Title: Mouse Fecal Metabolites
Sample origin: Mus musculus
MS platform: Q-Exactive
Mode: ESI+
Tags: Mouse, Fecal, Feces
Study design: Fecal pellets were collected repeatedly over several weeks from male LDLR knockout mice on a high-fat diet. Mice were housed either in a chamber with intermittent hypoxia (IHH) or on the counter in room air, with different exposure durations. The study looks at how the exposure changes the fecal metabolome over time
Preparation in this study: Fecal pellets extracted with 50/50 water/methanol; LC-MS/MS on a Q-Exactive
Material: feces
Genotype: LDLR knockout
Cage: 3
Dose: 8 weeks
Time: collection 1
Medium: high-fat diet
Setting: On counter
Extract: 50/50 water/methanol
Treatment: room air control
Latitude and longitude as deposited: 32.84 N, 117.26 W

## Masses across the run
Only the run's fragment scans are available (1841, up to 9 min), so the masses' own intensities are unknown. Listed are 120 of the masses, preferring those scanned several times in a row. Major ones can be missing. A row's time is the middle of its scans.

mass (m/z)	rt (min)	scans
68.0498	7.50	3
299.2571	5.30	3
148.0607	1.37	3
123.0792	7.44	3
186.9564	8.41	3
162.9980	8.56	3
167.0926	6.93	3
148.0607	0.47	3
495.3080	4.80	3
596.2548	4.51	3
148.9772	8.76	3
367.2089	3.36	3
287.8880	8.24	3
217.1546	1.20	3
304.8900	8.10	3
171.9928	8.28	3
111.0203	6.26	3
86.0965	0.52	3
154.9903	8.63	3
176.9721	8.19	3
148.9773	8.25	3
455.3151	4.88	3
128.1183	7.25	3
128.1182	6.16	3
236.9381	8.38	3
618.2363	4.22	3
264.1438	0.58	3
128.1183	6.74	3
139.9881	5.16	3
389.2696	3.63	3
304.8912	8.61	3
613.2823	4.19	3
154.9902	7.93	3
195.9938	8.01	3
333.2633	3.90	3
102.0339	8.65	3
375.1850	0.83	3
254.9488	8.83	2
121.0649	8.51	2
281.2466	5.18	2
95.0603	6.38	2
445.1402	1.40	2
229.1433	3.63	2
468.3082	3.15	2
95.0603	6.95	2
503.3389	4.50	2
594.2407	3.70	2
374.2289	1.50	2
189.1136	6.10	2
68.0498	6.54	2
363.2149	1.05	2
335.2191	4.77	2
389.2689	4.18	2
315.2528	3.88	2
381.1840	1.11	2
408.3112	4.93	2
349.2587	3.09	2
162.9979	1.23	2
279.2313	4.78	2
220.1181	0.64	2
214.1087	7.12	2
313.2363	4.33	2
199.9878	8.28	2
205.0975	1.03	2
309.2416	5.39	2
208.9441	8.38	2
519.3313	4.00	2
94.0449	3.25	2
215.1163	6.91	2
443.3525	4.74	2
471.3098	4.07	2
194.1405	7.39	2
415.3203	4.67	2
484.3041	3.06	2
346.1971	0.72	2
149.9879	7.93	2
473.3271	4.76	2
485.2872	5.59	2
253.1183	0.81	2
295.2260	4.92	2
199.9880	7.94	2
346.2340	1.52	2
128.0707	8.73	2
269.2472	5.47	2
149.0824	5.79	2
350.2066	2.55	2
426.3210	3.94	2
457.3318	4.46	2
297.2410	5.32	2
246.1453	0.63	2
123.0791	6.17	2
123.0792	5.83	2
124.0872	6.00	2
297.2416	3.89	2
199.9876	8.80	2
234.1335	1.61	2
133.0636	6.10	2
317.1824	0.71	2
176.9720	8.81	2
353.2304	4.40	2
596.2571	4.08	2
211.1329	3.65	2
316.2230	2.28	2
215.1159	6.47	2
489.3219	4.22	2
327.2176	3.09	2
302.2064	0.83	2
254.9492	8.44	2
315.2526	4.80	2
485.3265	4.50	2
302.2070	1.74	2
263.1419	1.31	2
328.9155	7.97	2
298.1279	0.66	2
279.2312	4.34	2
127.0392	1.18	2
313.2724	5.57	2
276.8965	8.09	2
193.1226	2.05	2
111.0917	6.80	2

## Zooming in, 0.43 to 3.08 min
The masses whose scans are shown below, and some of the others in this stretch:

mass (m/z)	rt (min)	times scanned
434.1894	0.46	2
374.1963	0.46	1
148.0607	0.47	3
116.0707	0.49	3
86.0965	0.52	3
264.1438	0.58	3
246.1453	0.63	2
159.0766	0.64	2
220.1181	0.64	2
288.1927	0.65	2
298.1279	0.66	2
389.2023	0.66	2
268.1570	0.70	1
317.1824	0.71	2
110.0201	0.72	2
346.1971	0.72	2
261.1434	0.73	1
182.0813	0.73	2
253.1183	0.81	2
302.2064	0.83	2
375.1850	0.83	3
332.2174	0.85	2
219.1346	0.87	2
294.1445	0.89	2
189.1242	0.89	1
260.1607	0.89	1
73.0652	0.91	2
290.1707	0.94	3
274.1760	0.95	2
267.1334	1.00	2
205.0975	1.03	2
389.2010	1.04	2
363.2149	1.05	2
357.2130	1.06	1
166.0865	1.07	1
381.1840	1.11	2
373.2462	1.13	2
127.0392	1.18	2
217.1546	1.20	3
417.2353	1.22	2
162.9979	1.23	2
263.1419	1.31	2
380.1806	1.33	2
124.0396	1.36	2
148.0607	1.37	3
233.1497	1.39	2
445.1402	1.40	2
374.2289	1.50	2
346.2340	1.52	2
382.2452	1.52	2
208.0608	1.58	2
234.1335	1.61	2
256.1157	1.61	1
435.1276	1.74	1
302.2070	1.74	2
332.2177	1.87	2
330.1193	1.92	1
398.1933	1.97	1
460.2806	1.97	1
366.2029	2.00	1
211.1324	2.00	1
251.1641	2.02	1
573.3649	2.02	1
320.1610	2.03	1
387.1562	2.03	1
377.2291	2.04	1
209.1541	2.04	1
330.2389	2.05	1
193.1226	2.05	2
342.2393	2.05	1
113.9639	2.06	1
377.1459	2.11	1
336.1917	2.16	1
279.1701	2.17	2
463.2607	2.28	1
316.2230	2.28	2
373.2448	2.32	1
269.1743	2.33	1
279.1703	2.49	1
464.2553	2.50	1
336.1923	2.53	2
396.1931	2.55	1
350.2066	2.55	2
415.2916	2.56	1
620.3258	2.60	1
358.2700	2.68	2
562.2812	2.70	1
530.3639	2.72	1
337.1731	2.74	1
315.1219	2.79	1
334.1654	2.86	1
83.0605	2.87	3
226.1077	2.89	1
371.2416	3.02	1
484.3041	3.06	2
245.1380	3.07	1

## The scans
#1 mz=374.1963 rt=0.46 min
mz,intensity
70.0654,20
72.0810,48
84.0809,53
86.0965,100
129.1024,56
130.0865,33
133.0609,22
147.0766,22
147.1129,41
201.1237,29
By mass alone: 86.0965 C5H12N+, 84.0809 C5H10N+, 72.0810 C4H10N+, 70.0654 C4H8N+. Often a marker: 86.0965 (leucine or isoleucine immonium), 84.0809 (lysine or pipecolate immonium), 70.0654 (proline immonium); isomers are possible. No confident formula. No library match.

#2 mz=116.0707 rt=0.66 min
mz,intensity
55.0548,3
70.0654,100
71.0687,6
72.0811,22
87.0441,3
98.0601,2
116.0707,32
Fragment formulas: 72.0811 C4H10N+, 70.0654 C4H8N+. Composition C5H10NO2+; not identified further. Likely class: Carboxylic acids and derivatives. Possibly formed in the source.

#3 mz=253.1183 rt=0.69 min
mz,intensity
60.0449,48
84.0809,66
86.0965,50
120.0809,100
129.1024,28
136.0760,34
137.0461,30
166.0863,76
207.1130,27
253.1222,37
The precursor loses C3H5NO2 (a serine residue) to 166.0863. Characteristic ions: 120.0809 phenylalanine immonium. Formula C12H16N2O4, ion [M+H]+. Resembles Ser-phe (O=C(O)C(Cc1ccccc1)NC(=O)C(N)CO) but not peak for peak; possibly an isomer. Belongs to Organic acids and derivatives > Carboxylic acids and derivatives.

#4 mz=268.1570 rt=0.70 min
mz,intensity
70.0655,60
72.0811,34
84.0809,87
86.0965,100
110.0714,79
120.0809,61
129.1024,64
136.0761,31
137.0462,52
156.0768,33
By mass alone: 120.0809 C8H10N+, 86.0965 C5H12N+, 84.0809 C5H10N+, 72.0811 C4H10N+, 70.0655 C4H8N+. Often a marker: 120.0809 (phenylalanine immonium), 86.0965 (leucine or isoleucine immonium), 84.0809 (lysine or pipecolate immonium); isomers are possible. Tentative formulas, best first: C14H23ClN3+ 0.19. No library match.

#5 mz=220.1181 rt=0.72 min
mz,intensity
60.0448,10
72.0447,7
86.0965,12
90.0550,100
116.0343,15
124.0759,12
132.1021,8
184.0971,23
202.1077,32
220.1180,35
Putatively pantothenic acid (C9H17NO5, [M+H]+): CC(C)(CO)C(O)C(=O)NCCC(=O)O Stereochemistry is not determined. Class: Organic oxygen compounds / Organooxygen compounds.

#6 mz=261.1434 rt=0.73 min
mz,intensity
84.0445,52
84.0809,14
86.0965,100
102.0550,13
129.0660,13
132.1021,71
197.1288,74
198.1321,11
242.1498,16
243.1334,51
Fragment formulas: 197.1288 C10H17N2O2+, 132.1021 C6H14NO2+, 86.0965 C5H12N+, 84.0445 C4H6NO+. Likely formula C11H20N2O5 ([M+H]+, ion C11H21N2O5+). Likely class: Carboxylic acids and derivatives.
Structure candidates for C11H20N2O5 [M+H]+, most likely first: 0.43 glutamylisoleucine, CCC(C)C(NC(=O)C(N)CCC(=O)O)C(=O)O; 0.03 Glu-Leu, CC(C)CC(NC(=O)C(N)CCC(=O)O)C(=O)O; 0.03 gamma-Glu-Ile, CCC(C)C(NC(=O)CCC(N)C(=O)O)C(=O)O; 0.51 something else

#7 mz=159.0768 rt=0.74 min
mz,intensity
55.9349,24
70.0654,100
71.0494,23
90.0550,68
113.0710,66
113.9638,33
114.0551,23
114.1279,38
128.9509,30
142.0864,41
Likely formula C6H10N2O3 ([M+H]+, ion C6H11N2O3+).
Structure candidates for C6H10N2O3 [M+H]+, most likely first: 0.07 6-methyl-2-oxo-1,3-diazinane-4-carboxylic acid, CC1CC(C(=O)O)NC(=O)N1; 0.03 2-(5-methyl-2-oxoimidazolidin-4-yl)acetic acid, CC1NC(=O)NC1CC(=O)O; 0.03 CC(=N)C(=O)NC(C)C(=O)O (in silico); 0.87 something else

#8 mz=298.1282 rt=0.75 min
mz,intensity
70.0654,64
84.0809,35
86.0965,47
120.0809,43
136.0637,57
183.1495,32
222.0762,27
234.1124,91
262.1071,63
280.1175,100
Fragments: 280.1175 C14H18NO5+, 234.1124 C13H16NO3+, 70.0654 C4H8N+. Likely formula C14H19NO6 ([M+H]+, ion C14H20NO6+).
Structure candidates for C14H19NO6 [M+H]+, most likely first: 0.25 O=C(O)C(Cc1ccccc1)NCC1(O)OCC(O)C1O; 0.09 O=C(O)C(Cc1ccccc1)NCC(=O)C(O)C(O)CO; 0.66 something else

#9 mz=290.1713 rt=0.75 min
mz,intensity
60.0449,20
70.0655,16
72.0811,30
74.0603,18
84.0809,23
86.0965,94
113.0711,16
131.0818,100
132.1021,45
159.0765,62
Peaks explained: 131.0818 C5H11N2O2+, 86.0965 C5H12N+. Likely formula C12H23N3O5 ([M+H]+, ion C12H24N3O5+). Likely class: Carboxylic acids and derivatives.
Structure candidates for C12H23N3O5 [M+H]+, most likely first: 0.14 Gly-Thr-Leu, CC(C)CC(NC(=O)C(NC(=O)CN)C(C)O)C(=O)O; 0.03 Gly-Thr-Ile, CCC(C)C(NC(=O)C(NC(=O)CN)C(C)O)C(=O)O; 0.83 something else

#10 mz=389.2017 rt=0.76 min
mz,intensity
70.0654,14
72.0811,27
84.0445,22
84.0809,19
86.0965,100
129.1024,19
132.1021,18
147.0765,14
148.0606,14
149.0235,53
Fragment formulas: 149.0235 C8H5O3+, 86.0965 C5H12N+, 72.0811 C4H10N+. Likely formula C16H28N4O7 ([M+H]+, ion C16H29N4O7+).

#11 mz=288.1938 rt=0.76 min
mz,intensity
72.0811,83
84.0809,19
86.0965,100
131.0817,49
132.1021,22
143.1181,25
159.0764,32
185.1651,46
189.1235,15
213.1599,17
Assigned product ions: 131.0817 C5H11N2O2+, 86.0965 C5H12N+, 72.0811 C4H10N+. Likely formula C13H25N3O4 ([M+H]+, ion C13H26N3O4+). Likely class: Polypeptides.

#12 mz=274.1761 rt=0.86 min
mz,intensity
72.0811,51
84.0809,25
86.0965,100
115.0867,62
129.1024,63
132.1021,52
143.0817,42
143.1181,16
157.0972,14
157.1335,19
Fragment formulas: 129.1024 C6H13N2O+, 86.0965 C5H12N+. Likely formula C12H23N3O4 ([M+H]+, ion C12H24N3O4+).

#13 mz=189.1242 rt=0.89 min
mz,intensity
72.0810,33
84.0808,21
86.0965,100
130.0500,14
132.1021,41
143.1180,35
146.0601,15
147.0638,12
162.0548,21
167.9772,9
Assigned ions: 143.1180 C7H15N2O+, 132.1021 C6H14NO2+, 86.0965 C5H12N+, 72.0810 C4H10N+. Likely formula C8H16N2O3 ([M+H]+, ion C8H17N2O3+). Likely class: Carboxylic acids and derivatives.
Structure candidates for C8H16N2O3 [M+H]+, most likely first: 0.21 Gly-Leu, CC(C)CC(NC(=O)CN)C(=O)O; 0.16 Gly-Ile, CCC(C)C(NC(=O)CN)C(=O)O; 0.63 something else

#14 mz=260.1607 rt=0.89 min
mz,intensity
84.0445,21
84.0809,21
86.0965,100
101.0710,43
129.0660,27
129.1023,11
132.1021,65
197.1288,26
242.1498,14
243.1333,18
Peaks explained: 197.1288 C10H17N2O2+, 132.1021 C6H14NO2+, 129.0660 C5H9N2O2+, 101.0710 C4H9N2O+, 86.0965 C5H12N+, 84.0445 C4H6NO+. Likely formula C11H21N3O4 ([M+H]+, ion C11H22N3O4+). Likely class: Carboxylic acids and derivatives.

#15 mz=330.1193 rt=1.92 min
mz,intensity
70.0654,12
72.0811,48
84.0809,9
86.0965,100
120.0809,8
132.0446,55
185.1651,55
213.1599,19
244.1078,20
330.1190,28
By mass alone: 120.0809 C8H10N+, 86.0965 C5H12N+, 84.0809 C5H10N+, 72.0811 C4H10N+, 70.0654 C4H8N+. Often a marker: 86.0965 (leucine or isoleucine immonium); isomers are possible. No confident formula. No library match.

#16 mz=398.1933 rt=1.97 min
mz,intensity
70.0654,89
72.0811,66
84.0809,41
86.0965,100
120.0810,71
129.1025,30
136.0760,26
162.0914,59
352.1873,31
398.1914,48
Losses from the precursor: CH2O2 to 352.1873. Best ion formula, uncertain: C18H28N3O7+. A better scan would help confirm this.

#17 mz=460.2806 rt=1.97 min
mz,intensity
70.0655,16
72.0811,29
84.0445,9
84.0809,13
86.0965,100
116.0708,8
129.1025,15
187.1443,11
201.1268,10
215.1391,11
Likely formula C20H37N5O7 ([M+H]+, ion C20H38N5O7+). A better scan would help confirm this.

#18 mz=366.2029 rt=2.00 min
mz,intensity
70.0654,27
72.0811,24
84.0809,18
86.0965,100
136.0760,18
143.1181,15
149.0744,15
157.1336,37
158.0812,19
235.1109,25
Fragments: 235.1109 C17H15O+, 158.0812 C7H12NO3+, 157.1336 C8H17N2O+, 86.0965 C5H12N+, 72.0811 C4H10N+, 70.0654 C4H8N+. [M+H]+ of C18H27N3O5; a weak lead is Leu-Ala-Tyr, CC(C)CC(N)C(=O)NC(C)C(=O)NC(Cc1ccc(O)cc1)C(=O)O or something close to it. Likely class: Polypeptides.

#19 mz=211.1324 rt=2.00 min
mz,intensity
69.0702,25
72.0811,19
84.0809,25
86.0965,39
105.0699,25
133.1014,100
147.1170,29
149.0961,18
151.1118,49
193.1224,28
Losses from the precursor: H2O to 193.1224, C2H4O2 to 151.1118, CH2O2 + H2O to 147.1170. By mass alone: 147.1170 C11H15+, 133.1014 C10H13+, 105.0699 C8H9+, 86.0965 C5H12N+, 69.0702 C5H9+. Often a marker: 86.0965 (leucine or isoleucine immonium); isomers are possible. No confident formula. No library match.

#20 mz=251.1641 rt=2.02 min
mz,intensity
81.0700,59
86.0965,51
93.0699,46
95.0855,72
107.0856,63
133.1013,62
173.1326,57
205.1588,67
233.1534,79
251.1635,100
Losses from the precursor: H2O to 233.1534, CH2O2 to 205.1588. By mass alone: 133.1013 C10H13+, 107.0856 C8H11+, 95.0855 C7H11+, 86.0965 C5H12N+, 81.0700 C6H9+. Often a marker: 86.0965 (leucine or isoleucine immonium); isomers are possible. No confident formula. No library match.

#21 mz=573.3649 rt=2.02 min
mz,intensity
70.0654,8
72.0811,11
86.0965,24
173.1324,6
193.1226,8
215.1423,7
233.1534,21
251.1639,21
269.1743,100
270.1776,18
By mass alone: 86.0965 C5H12N+, 72.0811 C4H10N+, 70.0654 C4H8N+. Often a marker: 86.0965 (leucine or isoleucine immonium); isomers are possible. No confident formula. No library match.

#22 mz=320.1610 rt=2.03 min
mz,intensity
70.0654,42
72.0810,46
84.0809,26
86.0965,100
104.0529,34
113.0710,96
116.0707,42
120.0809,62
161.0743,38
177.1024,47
Assigned ions: 120.0809 C8H10N+, 113.0710 C5H9N2O+, 86.0965 C5H12N+. Best ion formula, uncertain: C13H26N3O4S+.
Structure candidates for C13H25N3O4S [M+H]+, most likely first: 0.12 Gly-Met-Ile, CCC(C)C(NC(=O)C(CCSC)NC(=O)CN)C(=O)O; 0.88 something else

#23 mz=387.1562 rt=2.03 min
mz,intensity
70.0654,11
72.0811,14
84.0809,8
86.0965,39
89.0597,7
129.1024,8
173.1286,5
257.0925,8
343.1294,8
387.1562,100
Best ion formula, uncertain: C20H23N2O6+. Another ion of the same compound would help confirm this.

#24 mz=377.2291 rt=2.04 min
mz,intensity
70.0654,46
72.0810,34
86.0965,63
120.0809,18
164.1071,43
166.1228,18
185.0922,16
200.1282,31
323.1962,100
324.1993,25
Losses from the precursor: 3 H2O to 323.1962. Likely formula C17H32N2O7 ([M+H]+, ion C17H33N2O7+).

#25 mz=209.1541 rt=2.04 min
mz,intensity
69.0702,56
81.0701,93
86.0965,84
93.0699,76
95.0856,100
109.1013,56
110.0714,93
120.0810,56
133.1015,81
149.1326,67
Losses from the precursor: C2H4O2 to 149.1326. By mass alone: 133.1015 C10H13+, 95.0856 C7H11+, 93.0699 C7H9+, 86.0965 C5H12N+, 81.0701 C6H9+. Often a marker: 86.0965 (leucine or isoleucine immonium); isomers are possible. No confident formula. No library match.

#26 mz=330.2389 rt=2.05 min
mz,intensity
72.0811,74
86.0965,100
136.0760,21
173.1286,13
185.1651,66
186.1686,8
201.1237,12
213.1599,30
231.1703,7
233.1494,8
Fragment formulas: 213.1599 C11H21N2O2+, 185.1651 C10H21N2O+, 173.1286 C8H17N2O2+, 136.0760 C8H10NO+, 86.0965 C5H12N+, 72.0811 C4H10N+. Likely formula C16H31N3O4 ([M+H]+, ion C16H32N3O4+).
Structure candidates for C16H31N3O4 [M+H]+, most likely first: 0.11 Leu-Val-Val, CC(C)CC(N)C(=O)NC(C(=O)NC(C(=O)O)C(C)C)C(C)C; 0.05 Ile-Val-Val, CCC(C)C(N)C(=O)NC(C(=O)NC(C(=O)O)C(C)C)C(C)C; 0.05 Val-Ile-Val, CCC(C)C(NC(=O)C(N)C(C)C)C(=O)NC(C(=O)O)C(C)C; 0.03 Val-Leu-Val, CC(C)CC(NC(=O)C(N)C(C)C)C(=O)NC(C(=O)O)C(C)C; 0.76 something else

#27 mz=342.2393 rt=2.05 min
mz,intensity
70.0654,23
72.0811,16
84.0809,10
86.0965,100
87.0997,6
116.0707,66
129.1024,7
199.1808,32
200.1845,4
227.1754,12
Fragments: 199.1808 C11H23N2O+, 116.0707 C5H10NO2+, 86.0965 C5H12N+, 70.0654 C4H8N+. [M+H]+ of C17H31N3O4; a weak lead is Ile-Ile-Pro, CCC(C)C(N)C(=O)NC(C(=O)N1CCCC1C(=O)O)C(C)CC or something close to it. Likely class: Carboxylic acids and derivatives.
Structure candidates for C17H31N3O4 [M+H]+, most likely first: 0.25 Ile-Ile-Pro, CCC(C)C(N)C(=O)NC(C(=O)N1CCCC1C(=O)O)C(C)CC; 0.08 Ile-Leu-Pro, CCC(C)C(N)C(=O)NC(CC(C)C)C(=O)N1CCCC1C(=O)O; 0.05 Leu-Ile-Pro, CCC(C)C(NC(=O)C(N)CC(C)C)C(=O)N1CCCC1C(=O)O; 0.05 Leu-Leu-Pro, CC(C)CC(N)C(=O)NC(CC(C)C)C(=O)N1CCCC1C(=O)O; 0.57 something else

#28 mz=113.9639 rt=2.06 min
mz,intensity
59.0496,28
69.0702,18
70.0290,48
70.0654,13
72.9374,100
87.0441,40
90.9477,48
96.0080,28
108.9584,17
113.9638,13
Likely iron adduct ion: FeC2H4NO+.

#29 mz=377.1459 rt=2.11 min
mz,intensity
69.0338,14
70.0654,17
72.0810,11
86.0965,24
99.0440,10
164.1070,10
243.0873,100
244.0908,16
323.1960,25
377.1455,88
Likely Riboflavin, Cc1cc2nc3c(=O)[nH]c(=O)nc-3n(CC(O)C(O)C(O)CO)c2cc1C (C17H20N4O6, [M+H]+). Likely class: Pteridines and derivatives.
Structure candidates for C17H20N4O6 [M+H]+, most likely first: 0.82 Riboflavin, Cc1cc2nc3c(=O)[nH]c(=O)nc-3n(CC(O)C(O)C(O)CO)c2cc1C; 0.04 Cc1cc2nc3[nH]c(=O)n(CC(O)C(O)C(O)CO)c(=O)c3nc2cc1C; 0.14 something else

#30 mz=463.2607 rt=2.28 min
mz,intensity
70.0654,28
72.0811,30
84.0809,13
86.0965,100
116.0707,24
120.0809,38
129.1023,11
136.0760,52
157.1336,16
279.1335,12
By mass alone: 120.0809 C8H10N+, 116.0707 C5H10NO2+, 86.0965 C5H12N+, 72.0811 C4H10N+, 70.0654 C4H8N+. Often a marker: 120.0809 (phenylalanine immonium), 86.0965 (leucine or isoleucine immonium), 70.0654 (proline immonium); isomers are possible. No confident formula. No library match.

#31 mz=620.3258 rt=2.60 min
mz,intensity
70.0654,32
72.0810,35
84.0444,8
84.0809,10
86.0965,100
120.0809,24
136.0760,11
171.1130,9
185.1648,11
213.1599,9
By mass alone: 120.0809 C8H10N+, 86.0965 C5H12N+, 84.0809 C5H10N+, 72.0810 C4H10N+, 70.0654 C4H8N+. Often a marker: 120.0809 (phenylalanine immonium), 86.0965 (leucine or isoleucine immonium), 70.0654 (proline immonium); isomers are possible. No confident formula. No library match.

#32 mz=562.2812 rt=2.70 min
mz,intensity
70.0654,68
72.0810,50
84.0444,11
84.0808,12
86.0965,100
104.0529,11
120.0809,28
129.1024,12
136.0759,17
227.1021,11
By mass alone: 120.0809 C8H10N+, 86.0965 C5H12N+, 84.0808 C5H10N+, 72.0810 C4H10N+, 70.0654 C4H8N+. Often a marker: 120.0809 (phenylalanine immonium), 86.0965 (leucine or isoleucine immonium), 70.0654 (proline immonium); isomers are possible. No confident formula. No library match.

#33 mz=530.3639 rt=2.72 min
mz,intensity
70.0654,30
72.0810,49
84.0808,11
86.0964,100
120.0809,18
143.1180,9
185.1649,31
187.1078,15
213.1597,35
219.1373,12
By mass alone: 120.0809 C8H10N+, 86.0964 C5H12N+, 84.0808 C5H10N+, 72.0810 C4H10N+, 70.0654 C4H8N+. Often a marker: 120.0809 (phenylalanine immonium), 86.0964 (leucine or isoleucine immonium), 70.0654 (proline immonium); isomers are possible. No confident formula. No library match.

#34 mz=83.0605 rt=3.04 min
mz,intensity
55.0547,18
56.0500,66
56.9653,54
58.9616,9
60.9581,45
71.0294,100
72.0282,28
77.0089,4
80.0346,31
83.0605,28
Losses from the precursor: HCN to 56.0500. Composition C4H7N2+; not identified further. A better scan would help confirm this. Some main peaks are unassigned, so the spectrum may be mixed.

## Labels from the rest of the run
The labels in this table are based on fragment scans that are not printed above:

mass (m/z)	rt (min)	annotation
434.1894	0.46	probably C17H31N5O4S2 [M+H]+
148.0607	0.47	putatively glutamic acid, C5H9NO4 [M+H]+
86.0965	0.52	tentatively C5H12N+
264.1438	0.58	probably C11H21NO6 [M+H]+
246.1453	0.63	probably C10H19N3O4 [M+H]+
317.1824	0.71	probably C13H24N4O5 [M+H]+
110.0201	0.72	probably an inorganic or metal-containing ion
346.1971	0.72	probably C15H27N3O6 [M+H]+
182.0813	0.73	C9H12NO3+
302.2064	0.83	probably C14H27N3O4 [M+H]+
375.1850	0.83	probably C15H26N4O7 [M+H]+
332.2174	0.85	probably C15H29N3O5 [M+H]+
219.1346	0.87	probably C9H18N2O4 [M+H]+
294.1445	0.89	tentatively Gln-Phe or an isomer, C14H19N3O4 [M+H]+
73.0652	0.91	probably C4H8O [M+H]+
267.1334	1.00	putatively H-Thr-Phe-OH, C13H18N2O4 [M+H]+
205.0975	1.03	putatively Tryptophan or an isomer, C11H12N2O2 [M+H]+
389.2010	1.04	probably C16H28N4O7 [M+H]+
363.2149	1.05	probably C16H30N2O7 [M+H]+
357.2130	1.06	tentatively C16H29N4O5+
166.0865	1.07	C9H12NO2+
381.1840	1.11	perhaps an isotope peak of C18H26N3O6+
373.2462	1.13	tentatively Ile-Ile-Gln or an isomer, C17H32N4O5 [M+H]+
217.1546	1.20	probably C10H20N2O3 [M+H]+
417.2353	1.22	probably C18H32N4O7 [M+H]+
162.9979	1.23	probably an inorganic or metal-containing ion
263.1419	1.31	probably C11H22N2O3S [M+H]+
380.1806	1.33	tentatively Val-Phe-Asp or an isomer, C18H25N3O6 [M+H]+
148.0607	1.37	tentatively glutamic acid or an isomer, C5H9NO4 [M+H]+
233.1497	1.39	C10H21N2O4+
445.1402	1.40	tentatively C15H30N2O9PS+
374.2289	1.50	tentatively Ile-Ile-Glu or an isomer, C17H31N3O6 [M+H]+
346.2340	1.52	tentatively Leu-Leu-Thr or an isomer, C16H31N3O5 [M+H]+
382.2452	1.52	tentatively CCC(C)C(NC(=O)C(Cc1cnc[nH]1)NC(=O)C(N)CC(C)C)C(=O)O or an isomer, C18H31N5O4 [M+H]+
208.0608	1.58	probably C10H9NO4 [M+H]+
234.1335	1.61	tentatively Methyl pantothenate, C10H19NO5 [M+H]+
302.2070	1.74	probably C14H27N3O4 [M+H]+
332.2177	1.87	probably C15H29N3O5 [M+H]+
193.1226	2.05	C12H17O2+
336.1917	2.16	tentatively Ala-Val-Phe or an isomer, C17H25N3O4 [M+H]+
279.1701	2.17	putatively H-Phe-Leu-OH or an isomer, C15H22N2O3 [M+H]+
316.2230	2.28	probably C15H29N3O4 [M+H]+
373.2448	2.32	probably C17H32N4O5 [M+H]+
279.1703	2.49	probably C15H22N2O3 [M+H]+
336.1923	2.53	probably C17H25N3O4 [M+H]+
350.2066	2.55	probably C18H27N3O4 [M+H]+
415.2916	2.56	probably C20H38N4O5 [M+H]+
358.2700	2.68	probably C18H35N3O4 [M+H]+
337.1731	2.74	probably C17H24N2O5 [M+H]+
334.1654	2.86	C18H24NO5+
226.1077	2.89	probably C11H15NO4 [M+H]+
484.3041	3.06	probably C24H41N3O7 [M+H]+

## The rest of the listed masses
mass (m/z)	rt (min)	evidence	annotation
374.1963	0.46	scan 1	unassigned
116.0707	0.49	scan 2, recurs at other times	C5H10NO2+ (perhaps background, or a peak's tail)
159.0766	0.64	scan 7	probably C6H10N2O3 [M+H]+
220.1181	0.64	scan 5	putatively pantothenic acid, C9H17NO5 [M+H]+
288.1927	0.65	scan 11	probably C13H25N3O4 [M+H]+
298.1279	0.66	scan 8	probably C14H19NO6 [M+H]+
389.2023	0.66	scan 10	probably C16H28N4O7 [M+H]+
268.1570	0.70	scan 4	unassigned
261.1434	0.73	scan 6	probably C11H20N2O5 [M+H]+
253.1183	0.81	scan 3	tentatively Ser-phe or an isomer, C12H16N2O4 [M+H]+
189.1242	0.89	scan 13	probably C8H16N2O3 [M+H]+
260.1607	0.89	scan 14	probably C11H21N3O4 [M+H]+
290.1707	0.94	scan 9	probably C12H23N3O5 [M+H]+
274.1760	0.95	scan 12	probably C12H23N3O4 [M+H]+
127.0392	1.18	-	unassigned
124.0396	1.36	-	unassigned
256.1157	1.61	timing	probably [M+Na]+ of the molecule that gives 234.1335 (tentatively Methyl pantothenate)
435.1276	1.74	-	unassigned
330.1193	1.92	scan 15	unassigned
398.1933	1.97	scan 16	tentatively C18H28N3O7+
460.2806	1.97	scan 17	probably C20H37N5O7 [M+H]+
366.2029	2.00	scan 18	tentatively Leu-Ala-Tyr or an isomer, C18H27N3O5 [M+H]+
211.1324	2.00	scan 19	unassigned
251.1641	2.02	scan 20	unassigned
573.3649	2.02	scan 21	unassigned
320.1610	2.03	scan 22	tentatively C13H26N3O4S+
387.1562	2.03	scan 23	tentatively C20H23N2O6+
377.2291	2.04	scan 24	probably C17H32N2O7 [M+H]+
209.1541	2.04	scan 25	unassigned
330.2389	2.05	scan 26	probably C16H31N3O4 [M+H]+
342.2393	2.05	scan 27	tentatively Ile-Ile-Pro or an isomer, C17H31N3O4 [M+H]+
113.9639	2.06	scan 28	probably an iron adduct ion
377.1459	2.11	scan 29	likely Riboflavin, C17H20N4O6 [M+H]+
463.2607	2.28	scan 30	unassigned
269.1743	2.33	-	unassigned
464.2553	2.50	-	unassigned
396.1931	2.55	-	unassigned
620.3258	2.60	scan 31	unassigned
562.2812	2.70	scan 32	unassigned
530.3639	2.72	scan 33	unassigned
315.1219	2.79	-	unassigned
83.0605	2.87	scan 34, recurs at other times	probably C4H7N2+ (the spectrum may be mixed) (perhaps background, or a peak's tail)
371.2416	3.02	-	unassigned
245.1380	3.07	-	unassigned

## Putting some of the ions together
- At 1.61 min, 2 masses probably come from one molecule, tentatively Methyl pantothenate (C10H19NO5): 234.1335 [M+H]+ and 256.1157 [M+Na]+.